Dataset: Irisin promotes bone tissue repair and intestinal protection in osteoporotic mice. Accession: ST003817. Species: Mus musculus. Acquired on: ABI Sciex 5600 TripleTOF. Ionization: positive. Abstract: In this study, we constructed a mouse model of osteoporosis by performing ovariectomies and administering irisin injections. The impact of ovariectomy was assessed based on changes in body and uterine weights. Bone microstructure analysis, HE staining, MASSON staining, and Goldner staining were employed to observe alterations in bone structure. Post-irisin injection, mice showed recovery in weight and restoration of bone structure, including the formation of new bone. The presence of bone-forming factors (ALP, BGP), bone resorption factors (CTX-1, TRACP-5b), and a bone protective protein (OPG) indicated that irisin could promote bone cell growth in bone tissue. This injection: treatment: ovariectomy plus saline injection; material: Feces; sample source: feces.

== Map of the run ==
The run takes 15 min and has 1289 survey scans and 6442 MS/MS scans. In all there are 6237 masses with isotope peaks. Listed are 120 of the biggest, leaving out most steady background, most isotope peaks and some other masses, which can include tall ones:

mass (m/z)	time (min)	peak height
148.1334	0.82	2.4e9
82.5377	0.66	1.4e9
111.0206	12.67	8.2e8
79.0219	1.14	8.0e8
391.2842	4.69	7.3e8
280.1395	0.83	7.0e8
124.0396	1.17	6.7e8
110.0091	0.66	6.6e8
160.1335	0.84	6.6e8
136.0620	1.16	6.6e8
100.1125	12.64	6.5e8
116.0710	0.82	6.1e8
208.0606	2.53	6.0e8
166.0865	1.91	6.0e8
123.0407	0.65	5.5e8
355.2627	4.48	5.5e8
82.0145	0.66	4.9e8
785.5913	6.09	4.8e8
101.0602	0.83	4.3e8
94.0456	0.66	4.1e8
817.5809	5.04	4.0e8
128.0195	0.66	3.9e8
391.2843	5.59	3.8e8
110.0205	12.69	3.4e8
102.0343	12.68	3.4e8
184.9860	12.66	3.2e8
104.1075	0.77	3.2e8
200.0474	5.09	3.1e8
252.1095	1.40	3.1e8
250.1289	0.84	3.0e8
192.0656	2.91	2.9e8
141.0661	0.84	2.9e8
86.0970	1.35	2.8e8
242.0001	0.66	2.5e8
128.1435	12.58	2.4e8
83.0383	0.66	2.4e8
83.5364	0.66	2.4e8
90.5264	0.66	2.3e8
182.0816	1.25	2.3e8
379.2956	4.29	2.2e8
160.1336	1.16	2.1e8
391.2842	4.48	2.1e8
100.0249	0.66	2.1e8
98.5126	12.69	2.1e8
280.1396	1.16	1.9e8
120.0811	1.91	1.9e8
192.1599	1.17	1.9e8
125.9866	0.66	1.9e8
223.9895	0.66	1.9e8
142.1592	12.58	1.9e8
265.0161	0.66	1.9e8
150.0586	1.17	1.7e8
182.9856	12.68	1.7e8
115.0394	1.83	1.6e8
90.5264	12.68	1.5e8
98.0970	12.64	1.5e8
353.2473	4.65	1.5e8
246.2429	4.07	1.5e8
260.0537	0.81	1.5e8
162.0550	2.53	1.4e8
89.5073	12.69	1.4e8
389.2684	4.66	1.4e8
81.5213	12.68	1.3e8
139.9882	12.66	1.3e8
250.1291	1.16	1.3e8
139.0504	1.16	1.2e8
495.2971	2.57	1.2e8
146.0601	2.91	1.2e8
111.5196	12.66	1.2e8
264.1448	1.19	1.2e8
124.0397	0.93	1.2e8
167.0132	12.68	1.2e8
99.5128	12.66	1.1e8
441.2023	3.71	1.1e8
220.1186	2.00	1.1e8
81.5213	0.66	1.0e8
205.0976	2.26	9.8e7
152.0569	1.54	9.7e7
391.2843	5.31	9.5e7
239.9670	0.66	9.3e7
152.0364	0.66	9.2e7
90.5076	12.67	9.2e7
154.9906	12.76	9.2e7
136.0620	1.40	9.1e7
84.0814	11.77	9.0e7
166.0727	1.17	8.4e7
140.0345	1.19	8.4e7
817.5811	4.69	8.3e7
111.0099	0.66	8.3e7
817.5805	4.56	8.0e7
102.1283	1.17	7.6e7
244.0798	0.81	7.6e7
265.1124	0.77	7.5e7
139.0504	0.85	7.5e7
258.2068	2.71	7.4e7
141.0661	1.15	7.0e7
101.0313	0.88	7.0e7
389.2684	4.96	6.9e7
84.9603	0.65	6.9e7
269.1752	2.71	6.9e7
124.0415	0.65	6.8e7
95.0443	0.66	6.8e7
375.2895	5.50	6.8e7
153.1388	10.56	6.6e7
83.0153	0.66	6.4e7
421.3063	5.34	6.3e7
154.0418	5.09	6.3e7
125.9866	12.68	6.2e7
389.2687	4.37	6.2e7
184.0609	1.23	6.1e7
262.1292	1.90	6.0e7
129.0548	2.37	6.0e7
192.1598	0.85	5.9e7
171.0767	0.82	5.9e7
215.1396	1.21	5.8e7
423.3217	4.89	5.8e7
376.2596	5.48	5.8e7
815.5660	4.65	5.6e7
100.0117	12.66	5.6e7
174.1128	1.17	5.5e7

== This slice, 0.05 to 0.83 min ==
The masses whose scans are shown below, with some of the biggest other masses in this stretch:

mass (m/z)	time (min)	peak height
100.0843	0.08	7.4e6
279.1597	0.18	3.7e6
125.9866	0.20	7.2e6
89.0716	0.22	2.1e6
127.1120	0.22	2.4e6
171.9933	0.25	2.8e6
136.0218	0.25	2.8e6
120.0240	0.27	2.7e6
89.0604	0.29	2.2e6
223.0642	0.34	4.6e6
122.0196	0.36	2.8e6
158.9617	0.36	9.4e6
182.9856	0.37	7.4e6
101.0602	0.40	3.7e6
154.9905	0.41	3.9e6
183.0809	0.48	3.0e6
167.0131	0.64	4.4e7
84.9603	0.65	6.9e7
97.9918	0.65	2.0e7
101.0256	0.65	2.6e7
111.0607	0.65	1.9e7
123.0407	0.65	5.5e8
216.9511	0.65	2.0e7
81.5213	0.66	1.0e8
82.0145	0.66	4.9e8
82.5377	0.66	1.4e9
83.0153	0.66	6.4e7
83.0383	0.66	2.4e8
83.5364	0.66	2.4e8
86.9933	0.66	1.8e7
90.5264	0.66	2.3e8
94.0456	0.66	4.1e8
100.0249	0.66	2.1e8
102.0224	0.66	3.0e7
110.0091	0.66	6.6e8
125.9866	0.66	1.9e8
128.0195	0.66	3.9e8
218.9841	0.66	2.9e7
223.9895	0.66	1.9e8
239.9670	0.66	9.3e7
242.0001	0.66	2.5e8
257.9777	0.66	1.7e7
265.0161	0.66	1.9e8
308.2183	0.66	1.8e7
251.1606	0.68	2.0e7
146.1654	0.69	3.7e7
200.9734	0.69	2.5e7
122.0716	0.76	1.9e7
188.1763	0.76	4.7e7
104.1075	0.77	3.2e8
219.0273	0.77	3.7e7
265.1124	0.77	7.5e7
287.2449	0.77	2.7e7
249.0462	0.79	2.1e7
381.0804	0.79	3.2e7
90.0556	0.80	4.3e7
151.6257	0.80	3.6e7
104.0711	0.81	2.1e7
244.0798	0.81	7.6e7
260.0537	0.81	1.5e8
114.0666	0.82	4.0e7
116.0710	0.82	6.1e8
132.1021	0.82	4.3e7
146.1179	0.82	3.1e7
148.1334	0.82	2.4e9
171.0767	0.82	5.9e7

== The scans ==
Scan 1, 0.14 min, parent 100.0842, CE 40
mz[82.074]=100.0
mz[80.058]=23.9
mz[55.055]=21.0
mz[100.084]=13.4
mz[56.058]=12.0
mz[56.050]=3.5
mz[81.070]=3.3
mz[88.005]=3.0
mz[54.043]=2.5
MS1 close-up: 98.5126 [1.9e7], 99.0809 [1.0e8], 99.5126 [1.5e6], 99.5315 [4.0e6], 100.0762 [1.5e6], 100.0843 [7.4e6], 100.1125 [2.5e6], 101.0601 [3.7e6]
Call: The ion is C6H11O+. The selected precursor is its M+1 isotope peak. The spectrum may be mixed.

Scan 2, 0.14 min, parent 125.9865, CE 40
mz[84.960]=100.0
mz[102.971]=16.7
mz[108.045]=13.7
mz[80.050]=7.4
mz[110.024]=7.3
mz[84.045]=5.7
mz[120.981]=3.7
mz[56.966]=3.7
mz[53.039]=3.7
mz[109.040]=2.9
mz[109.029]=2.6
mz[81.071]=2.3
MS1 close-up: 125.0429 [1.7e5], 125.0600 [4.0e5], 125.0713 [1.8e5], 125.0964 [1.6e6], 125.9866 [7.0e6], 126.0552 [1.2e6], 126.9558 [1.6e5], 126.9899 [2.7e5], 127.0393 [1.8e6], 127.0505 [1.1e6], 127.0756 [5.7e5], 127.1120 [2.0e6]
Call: Probably not a sample metabolite as such: calcium adduct ion, CaC3H4NO2+.

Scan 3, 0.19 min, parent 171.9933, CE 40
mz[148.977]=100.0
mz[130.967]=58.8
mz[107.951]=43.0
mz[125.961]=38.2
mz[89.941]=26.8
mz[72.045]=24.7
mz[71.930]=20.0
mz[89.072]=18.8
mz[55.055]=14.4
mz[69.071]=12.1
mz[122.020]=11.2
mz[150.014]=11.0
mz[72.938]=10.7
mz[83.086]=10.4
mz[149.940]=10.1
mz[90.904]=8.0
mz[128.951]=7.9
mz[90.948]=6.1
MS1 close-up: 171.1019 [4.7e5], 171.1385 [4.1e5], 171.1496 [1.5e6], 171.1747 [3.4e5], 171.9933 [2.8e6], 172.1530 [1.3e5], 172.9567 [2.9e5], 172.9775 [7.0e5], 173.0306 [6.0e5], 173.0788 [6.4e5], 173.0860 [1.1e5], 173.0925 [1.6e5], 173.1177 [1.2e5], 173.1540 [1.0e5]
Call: Reads as inorganic or metal-containing ion.

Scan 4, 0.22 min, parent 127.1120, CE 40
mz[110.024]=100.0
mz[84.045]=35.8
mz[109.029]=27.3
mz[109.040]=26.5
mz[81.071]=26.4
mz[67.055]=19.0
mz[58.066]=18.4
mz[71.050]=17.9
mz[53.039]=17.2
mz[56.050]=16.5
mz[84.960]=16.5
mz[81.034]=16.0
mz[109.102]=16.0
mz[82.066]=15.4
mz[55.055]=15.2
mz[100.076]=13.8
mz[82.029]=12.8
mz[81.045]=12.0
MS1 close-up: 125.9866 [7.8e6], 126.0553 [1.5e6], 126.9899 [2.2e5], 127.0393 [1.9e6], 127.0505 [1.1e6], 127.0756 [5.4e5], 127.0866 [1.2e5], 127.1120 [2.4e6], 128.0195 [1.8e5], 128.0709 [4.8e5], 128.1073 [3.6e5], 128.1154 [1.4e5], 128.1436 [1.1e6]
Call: The ion is C8H15O+. A better scan would help confirm this. The spectrum may be mixed.

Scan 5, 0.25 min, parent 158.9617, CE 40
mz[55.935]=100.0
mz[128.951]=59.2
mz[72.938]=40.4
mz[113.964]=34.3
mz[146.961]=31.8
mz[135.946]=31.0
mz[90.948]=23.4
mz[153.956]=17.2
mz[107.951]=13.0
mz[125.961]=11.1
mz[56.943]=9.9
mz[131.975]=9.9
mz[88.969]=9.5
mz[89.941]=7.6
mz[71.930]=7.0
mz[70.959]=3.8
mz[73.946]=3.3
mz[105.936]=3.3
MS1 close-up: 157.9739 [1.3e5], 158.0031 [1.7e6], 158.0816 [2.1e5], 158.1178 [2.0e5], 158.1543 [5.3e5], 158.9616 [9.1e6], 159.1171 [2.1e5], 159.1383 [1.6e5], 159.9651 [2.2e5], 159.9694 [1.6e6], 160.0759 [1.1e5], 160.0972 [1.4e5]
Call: Reads as salt cluster ion.

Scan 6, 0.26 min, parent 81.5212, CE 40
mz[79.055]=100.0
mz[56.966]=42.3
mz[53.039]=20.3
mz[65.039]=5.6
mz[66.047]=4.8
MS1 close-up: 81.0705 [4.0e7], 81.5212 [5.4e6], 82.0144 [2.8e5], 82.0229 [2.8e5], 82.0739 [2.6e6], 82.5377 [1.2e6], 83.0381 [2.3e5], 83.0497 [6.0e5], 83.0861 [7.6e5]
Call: Not annotated. The spectrum may be mixed.

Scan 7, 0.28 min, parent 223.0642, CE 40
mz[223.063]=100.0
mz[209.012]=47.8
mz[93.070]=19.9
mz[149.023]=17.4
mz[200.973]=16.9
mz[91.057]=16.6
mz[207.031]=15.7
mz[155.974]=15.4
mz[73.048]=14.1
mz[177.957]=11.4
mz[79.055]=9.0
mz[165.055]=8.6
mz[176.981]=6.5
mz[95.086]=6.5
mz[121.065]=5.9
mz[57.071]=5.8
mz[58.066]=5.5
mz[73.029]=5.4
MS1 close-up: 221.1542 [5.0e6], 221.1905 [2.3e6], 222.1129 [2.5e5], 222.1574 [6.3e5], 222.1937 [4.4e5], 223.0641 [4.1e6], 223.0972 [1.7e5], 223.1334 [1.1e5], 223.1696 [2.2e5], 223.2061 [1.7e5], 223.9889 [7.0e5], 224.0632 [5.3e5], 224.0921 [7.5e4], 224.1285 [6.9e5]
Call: Small ions: 121.065 C8H9O+, 95.086 C7H11+, 93.070 C7H9+, 79.055 C6H7+, 73.029 C3H5O2+, 58.066 C3H8N+, 57.071 C4H9+.

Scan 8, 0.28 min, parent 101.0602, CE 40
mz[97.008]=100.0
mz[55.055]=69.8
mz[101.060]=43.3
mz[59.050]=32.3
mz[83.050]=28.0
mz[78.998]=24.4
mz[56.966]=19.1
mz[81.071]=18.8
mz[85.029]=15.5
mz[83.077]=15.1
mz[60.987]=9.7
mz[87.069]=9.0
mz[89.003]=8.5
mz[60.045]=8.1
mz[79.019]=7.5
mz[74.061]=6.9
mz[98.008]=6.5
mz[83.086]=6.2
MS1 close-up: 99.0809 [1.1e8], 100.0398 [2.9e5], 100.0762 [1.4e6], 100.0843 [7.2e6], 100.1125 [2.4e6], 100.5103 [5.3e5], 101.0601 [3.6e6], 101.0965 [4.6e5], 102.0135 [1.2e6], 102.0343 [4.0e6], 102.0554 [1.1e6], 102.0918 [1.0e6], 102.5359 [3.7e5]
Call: Likely formula C5H8O2 ([M+H]+, ion C5H9O2+).

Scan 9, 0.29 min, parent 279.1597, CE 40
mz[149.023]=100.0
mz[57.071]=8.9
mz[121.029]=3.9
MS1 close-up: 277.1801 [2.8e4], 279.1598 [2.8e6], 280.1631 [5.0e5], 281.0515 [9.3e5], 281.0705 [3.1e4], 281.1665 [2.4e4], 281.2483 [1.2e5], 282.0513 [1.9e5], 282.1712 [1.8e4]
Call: Likely formula C16H22O4 ([M+H]+, ion C16H23O4+). Class: Benzene and substituted derivatives.
Peaks: 149.023 C8H5O3+ | 57.071 C4H9+

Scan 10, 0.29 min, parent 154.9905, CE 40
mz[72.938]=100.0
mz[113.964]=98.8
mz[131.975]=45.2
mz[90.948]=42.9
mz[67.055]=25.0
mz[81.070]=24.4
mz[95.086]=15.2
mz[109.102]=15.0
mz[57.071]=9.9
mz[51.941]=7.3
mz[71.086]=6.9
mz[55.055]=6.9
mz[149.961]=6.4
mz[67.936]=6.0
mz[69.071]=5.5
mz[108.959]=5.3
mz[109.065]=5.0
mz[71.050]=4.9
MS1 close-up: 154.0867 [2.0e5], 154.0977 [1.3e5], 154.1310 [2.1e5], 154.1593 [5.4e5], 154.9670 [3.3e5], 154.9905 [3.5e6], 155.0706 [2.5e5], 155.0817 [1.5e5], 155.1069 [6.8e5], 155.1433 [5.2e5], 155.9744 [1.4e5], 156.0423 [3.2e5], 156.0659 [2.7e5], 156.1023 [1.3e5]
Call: Probably not a sample metabolite as such: iron adduct ion, FeC4H7N2O+.

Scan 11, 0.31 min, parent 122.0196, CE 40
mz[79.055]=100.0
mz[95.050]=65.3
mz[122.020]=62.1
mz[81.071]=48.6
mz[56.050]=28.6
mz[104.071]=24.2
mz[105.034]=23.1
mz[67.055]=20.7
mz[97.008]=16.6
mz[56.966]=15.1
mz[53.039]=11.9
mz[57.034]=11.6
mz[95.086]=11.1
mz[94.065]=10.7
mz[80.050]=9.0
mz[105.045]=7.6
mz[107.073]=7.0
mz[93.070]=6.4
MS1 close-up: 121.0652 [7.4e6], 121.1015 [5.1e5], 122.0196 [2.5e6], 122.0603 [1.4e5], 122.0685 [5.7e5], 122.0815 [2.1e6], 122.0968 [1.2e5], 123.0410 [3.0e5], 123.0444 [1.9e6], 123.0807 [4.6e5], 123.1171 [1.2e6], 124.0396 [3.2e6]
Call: Not annotated. The spectrum may be mixed.

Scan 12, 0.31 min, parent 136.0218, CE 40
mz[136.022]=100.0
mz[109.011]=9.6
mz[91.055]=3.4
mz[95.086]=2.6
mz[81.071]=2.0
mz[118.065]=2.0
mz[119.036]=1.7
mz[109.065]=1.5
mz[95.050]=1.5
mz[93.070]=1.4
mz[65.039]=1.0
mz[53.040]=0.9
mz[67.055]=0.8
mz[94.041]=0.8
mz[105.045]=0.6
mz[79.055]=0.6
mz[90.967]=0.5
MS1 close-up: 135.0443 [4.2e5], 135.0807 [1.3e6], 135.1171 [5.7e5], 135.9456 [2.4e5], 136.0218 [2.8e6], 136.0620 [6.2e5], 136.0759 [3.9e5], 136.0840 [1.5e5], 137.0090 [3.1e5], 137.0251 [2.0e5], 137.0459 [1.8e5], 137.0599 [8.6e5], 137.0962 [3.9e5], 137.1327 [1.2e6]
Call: The ion is C7H6NS+.

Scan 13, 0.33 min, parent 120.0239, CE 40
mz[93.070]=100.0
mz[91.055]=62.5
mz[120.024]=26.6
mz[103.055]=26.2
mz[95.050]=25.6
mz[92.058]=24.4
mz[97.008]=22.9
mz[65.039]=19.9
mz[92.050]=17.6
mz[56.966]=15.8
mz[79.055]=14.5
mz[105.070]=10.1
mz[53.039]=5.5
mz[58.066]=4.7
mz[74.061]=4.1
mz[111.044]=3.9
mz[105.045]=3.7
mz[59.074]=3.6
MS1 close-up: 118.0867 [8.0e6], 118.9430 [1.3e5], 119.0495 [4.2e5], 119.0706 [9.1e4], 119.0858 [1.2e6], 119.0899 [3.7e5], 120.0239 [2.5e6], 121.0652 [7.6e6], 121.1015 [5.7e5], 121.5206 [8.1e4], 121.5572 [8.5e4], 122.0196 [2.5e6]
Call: Unknown.

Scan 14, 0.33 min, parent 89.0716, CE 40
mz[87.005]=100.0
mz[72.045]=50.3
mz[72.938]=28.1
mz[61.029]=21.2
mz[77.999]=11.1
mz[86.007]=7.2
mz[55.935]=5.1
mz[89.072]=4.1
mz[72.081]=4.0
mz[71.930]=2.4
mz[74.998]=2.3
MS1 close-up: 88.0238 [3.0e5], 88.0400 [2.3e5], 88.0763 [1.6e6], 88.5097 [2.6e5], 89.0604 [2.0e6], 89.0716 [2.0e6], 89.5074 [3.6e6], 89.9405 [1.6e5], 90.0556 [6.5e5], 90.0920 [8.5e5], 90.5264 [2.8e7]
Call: Neutral losses: NH3 to 72.045. Small ions: 72.045 C3H6NO+. The spectrum may be mixed.

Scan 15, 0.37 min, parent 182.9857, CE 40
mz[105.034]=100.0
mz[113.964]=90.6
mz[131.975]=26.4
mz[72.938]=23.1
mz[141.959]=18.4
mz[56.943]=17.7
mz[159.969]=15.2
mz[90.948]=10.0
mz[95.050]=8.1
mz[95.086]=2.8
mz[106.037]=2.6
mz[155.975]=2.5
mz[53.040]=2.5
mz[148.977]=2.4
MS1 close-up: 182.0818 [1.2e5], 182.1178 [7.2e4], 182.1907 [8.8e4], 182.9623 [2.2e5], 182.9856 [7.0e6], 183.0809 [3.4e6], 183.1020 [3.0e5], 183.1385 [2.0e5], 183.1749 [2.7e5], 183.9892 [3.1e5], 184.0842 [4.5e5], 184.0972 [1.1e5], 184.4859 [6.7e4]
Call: Reads as inorganic or metal-containing ion.

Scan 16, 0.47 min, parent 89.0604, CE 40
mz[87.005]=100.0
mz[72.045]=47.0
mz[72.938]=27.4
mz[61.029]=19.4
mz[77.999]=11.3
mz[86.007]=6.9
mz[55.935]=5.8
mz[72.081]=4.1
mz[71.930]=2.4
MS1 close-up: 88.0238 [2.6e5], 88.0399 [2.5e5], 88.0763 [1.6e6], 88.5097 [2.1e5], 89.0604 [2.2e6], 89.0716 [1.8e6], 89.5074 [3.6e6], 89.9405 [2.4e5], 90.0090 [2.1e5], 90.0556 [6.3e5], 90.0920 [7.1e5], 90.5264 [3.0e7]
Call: Small ions: 61.029 C2H5O2+. The spectrum may be mixed.

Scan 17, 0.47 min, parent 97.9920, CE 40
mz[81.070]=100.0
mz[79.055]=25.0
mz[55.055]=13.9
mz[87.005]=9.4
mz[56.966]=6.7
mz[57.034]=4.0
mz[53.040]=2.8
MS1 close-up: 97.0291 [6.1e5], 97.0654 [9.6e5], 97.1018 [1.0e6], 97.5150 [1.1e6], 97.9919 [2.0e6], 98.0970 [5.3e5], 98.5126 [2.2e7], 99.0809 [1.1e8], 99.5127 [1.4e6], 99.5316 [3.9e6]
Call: Unknown. The spectrum may be mixed.

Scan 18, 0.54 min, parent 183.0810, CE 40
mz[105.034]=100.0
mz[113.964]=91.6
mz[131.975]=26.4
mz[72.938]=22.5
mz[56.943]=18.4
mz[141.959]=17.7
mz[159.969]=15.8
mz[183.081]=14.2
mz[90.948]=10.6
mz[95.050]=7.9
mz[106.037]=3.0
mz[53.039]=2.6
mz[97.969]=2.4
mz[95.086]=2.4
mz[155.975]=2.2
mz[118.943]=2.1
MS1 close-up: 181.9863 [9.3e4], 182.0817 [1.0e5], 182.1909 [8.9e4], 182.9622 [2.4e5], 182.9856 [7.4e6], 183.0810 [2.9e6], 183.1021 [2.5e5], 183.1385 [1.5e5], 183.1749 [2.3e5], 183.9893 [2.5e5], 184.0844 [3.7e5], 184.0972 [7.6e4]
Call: [M+H]+ of C13H10O; probably Benzophenone, O=C(c1ccccc1)c1ccccc1 or a near isomer. Much of the strong signal is not assigned to this ion. The spectrum may be mixed.

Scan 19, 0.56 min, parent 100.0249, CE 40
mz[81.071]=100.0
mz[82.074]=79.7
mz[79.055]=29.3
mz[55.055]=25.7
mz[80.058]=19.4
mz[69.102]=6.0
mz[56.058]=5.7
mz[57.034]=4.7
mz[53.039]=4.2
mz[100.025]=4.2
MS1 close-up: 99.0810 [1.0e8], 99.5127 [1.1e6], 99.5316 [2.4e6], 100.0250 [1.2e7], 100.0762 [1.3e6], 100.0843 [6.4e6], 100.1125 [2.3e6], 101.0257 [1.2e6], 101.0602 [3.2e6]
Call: Unknown. The spectrum may be mixed.

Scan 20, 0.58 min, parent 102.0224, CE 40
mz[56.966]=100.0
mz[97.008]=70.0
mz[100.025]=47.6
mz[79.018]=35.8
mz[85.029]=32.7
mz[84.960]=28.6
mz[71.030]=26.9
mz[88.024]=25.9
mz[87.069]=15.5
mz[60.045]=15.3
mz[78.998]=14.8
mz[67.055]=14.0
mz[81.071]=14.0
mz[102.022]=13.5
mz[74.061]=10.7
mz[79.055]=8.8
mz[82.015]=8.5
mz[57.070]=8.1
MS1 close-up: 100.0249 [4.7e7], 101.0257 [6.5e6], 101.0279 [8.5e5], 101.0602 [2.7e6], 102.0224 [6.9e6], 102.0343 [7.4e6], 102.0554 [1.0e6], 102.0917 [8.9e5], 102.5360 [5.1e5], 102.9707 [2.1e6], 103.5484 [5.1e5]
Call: Neutral losses: C2H7N to 56.966. Small ions: 67.055 C5H7+. The spectrum may be mixed.

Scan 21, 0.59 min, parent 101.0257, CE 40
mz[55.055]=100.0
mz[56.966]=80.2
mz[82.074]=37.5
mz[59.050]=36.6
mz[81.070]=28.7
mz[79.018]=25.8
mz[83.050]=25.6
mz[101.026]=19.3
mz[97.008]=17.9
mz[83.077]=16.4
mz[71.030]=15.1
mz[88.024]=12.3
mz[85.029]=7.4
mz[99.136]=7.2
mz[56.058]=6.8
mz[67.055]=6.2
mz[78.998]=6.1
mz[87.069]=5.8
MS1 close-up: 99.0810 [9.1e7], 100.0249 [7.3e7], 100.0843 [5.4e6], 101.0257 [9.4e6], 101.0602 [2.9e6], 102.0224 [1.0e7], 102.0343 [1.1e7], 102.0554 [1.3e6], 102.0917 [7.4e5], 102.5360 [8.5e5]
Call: Small ions: 85.029 C4H5O2+.

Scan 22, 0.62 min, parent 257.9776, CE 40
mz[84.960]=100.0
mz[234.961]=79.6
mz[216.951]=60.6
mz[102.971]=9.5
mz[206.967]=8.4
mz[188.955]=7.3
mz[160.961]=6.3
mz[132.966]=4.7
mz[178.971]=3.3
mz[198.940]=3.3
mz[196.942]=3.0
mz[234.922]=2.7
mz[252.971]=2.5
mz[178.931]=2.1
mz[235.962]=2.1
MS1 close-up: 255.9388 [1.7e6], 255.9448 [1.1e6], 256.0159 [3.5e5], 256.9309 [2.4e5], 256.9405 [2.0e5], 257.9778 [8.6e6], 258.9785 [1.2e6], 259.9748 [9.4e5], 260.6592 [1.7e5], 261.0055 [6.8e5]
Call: Reads as inorganic or metal-containing ion.

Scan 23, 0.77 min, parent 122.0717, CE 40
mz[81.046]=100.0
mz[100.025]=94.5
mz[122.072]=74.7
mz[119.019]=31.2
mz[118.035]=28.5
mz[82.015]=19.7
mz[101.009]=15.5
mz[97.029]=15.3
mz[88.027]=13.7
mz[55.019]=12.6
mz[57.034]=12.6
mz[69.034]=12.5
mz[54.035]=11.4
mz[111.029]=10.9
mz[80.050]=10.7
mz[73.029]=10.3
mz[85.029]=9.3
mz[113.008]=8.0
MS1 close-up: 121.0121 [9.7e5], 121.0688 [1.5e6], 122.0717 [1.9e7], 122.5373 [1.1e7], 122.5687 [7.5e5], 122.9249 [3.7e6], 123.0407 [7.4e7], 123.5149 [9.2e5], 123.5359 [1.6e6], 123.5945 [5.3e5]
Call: Tentative composition C6H8N3+. Another ion of the same compound would help confirm this. Much of the strong signal is not assigned to this ion.

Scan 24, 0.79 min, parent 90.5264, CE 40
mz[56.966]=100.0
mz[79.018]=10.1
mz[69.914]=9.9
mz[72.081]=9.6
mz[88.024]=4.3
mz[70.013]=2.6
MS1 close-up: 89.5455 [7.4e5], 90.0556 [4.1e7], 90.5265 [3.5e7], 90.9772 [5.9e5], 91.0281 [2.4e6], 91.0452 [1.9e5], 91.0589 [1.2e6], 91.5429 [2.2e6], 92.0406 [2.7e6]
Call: No annotation. The spectrum may be mixed.

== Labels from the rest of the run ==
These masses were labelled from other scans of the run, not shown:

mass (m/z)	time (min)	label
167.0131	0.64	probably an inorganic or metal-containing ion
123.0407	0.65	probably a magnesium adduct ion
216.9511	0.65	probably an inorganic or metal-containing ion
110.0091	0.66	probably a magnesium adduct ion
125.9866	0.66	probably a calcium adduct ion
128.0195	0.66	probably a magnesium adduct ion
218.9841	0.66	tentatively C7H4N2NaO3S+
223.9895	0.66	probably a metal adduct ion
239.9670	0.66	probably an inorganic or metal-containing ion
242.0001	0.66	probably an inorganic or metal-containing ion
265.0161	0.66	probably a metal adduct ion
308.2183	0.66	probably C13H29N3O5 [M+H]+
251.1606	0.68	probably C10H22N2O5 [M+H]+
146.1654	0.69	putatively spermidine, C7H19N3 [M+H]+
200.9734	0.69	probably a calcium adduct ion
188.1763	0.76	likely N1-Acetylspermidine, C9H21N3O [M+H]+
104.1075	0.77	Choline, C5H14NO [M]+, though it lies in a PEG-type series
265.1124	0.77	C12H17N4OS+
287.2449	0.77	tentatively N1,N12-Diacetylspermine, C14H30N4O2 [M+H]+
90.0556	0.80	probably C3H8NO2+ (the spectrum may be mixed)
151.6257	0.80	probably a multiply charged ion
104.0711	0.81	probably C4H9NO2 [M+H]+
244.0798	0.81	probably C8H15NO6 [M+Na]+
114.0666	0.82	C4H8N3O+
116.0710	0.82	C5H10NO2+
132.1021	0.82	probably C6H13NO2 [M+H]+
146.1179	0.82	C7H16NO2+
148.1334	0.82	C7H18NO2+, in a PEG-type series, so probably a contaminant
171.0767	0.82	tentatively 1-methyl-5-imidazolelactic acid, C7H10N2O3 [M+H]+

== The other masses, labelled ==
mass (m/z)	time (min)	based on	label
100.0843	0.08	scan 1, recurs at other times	perhaps an isotope peak of C6H11O+ (perhaps background, or a peak's tail)
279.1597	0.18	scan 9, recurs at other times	probably C16H22O4 [M+H]+ (perhaps background, or a peak's tail)
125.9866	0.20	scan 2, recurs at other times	probably a calcium adduct ion (perhaps background, or a peak's tail)
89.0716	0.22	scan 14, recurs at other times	unknown (perhaps background, or a peak's tail)
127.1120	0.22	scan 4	probably C8H15O+ (the spectrum may be mixed)
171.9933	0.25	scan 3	probably an inorganic or metal-containing ion
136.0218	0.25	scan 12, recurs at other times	probably C7H6NS+ (perhaps background, or a peak's tail)
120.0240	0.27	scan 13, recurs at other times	unknown (perhaps background, or a peak's tail)
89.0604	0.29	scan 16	unknown
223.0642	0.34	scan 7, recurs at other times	unknown (perhaps background, or a peak's tail)
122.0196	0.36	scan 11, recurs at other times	unknown (perhaps background, or a peak's tail)
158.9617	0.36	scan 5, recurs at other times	probably a salt cluster ion (perhaps background, or a peak's tail)
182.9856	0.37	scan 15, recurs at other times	probably an inorganic or metal-containing ion (perhaps background, or a peak's tail)
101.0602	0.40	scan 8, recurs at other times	probably C5H8O2 [M+H]+ (perhaps background, or a peak's tail)
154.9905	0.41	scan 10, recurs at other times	probably an iron adduct ion (perhaps background, or a peak's tail)
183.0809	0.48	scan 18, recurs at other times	likely Benzophenone or an isomer, C13H10O [M+H]+ (the spectrum may be mixed), usually a lab contaminant (perhaps background, or a peak's tail)
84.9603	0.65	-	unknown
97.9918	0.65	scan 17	unknown
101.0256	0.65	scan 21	unknown
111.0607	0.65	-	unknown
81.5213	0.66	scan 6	unknown
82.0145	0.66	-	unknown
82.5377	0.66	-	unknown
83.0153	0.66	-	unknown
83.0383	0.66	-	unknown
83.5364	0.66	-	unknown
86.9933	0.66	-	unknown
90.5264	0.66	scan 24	unknown
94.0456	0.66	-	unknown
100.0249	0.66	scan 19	unknown
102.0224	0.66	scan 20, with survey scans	probably an isotope peak of 100.0249
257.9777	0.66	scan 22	probably an inorganic or metal-containing ion
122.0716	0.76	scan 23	tentatively C6H8N3+ (the spectrum may be mixed)
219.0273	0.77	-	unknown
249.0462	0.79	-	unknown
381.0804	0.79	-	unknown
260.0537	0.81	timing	probably [M+K]+ of the molecule that gives 244.0798 (C8H15NO6)

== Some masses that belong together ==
- At 0.81 min, 2 masses probably come from one molecule, C8H15NO6: 244.0798 [M+Na]+ and 260.0537 [M+K]+.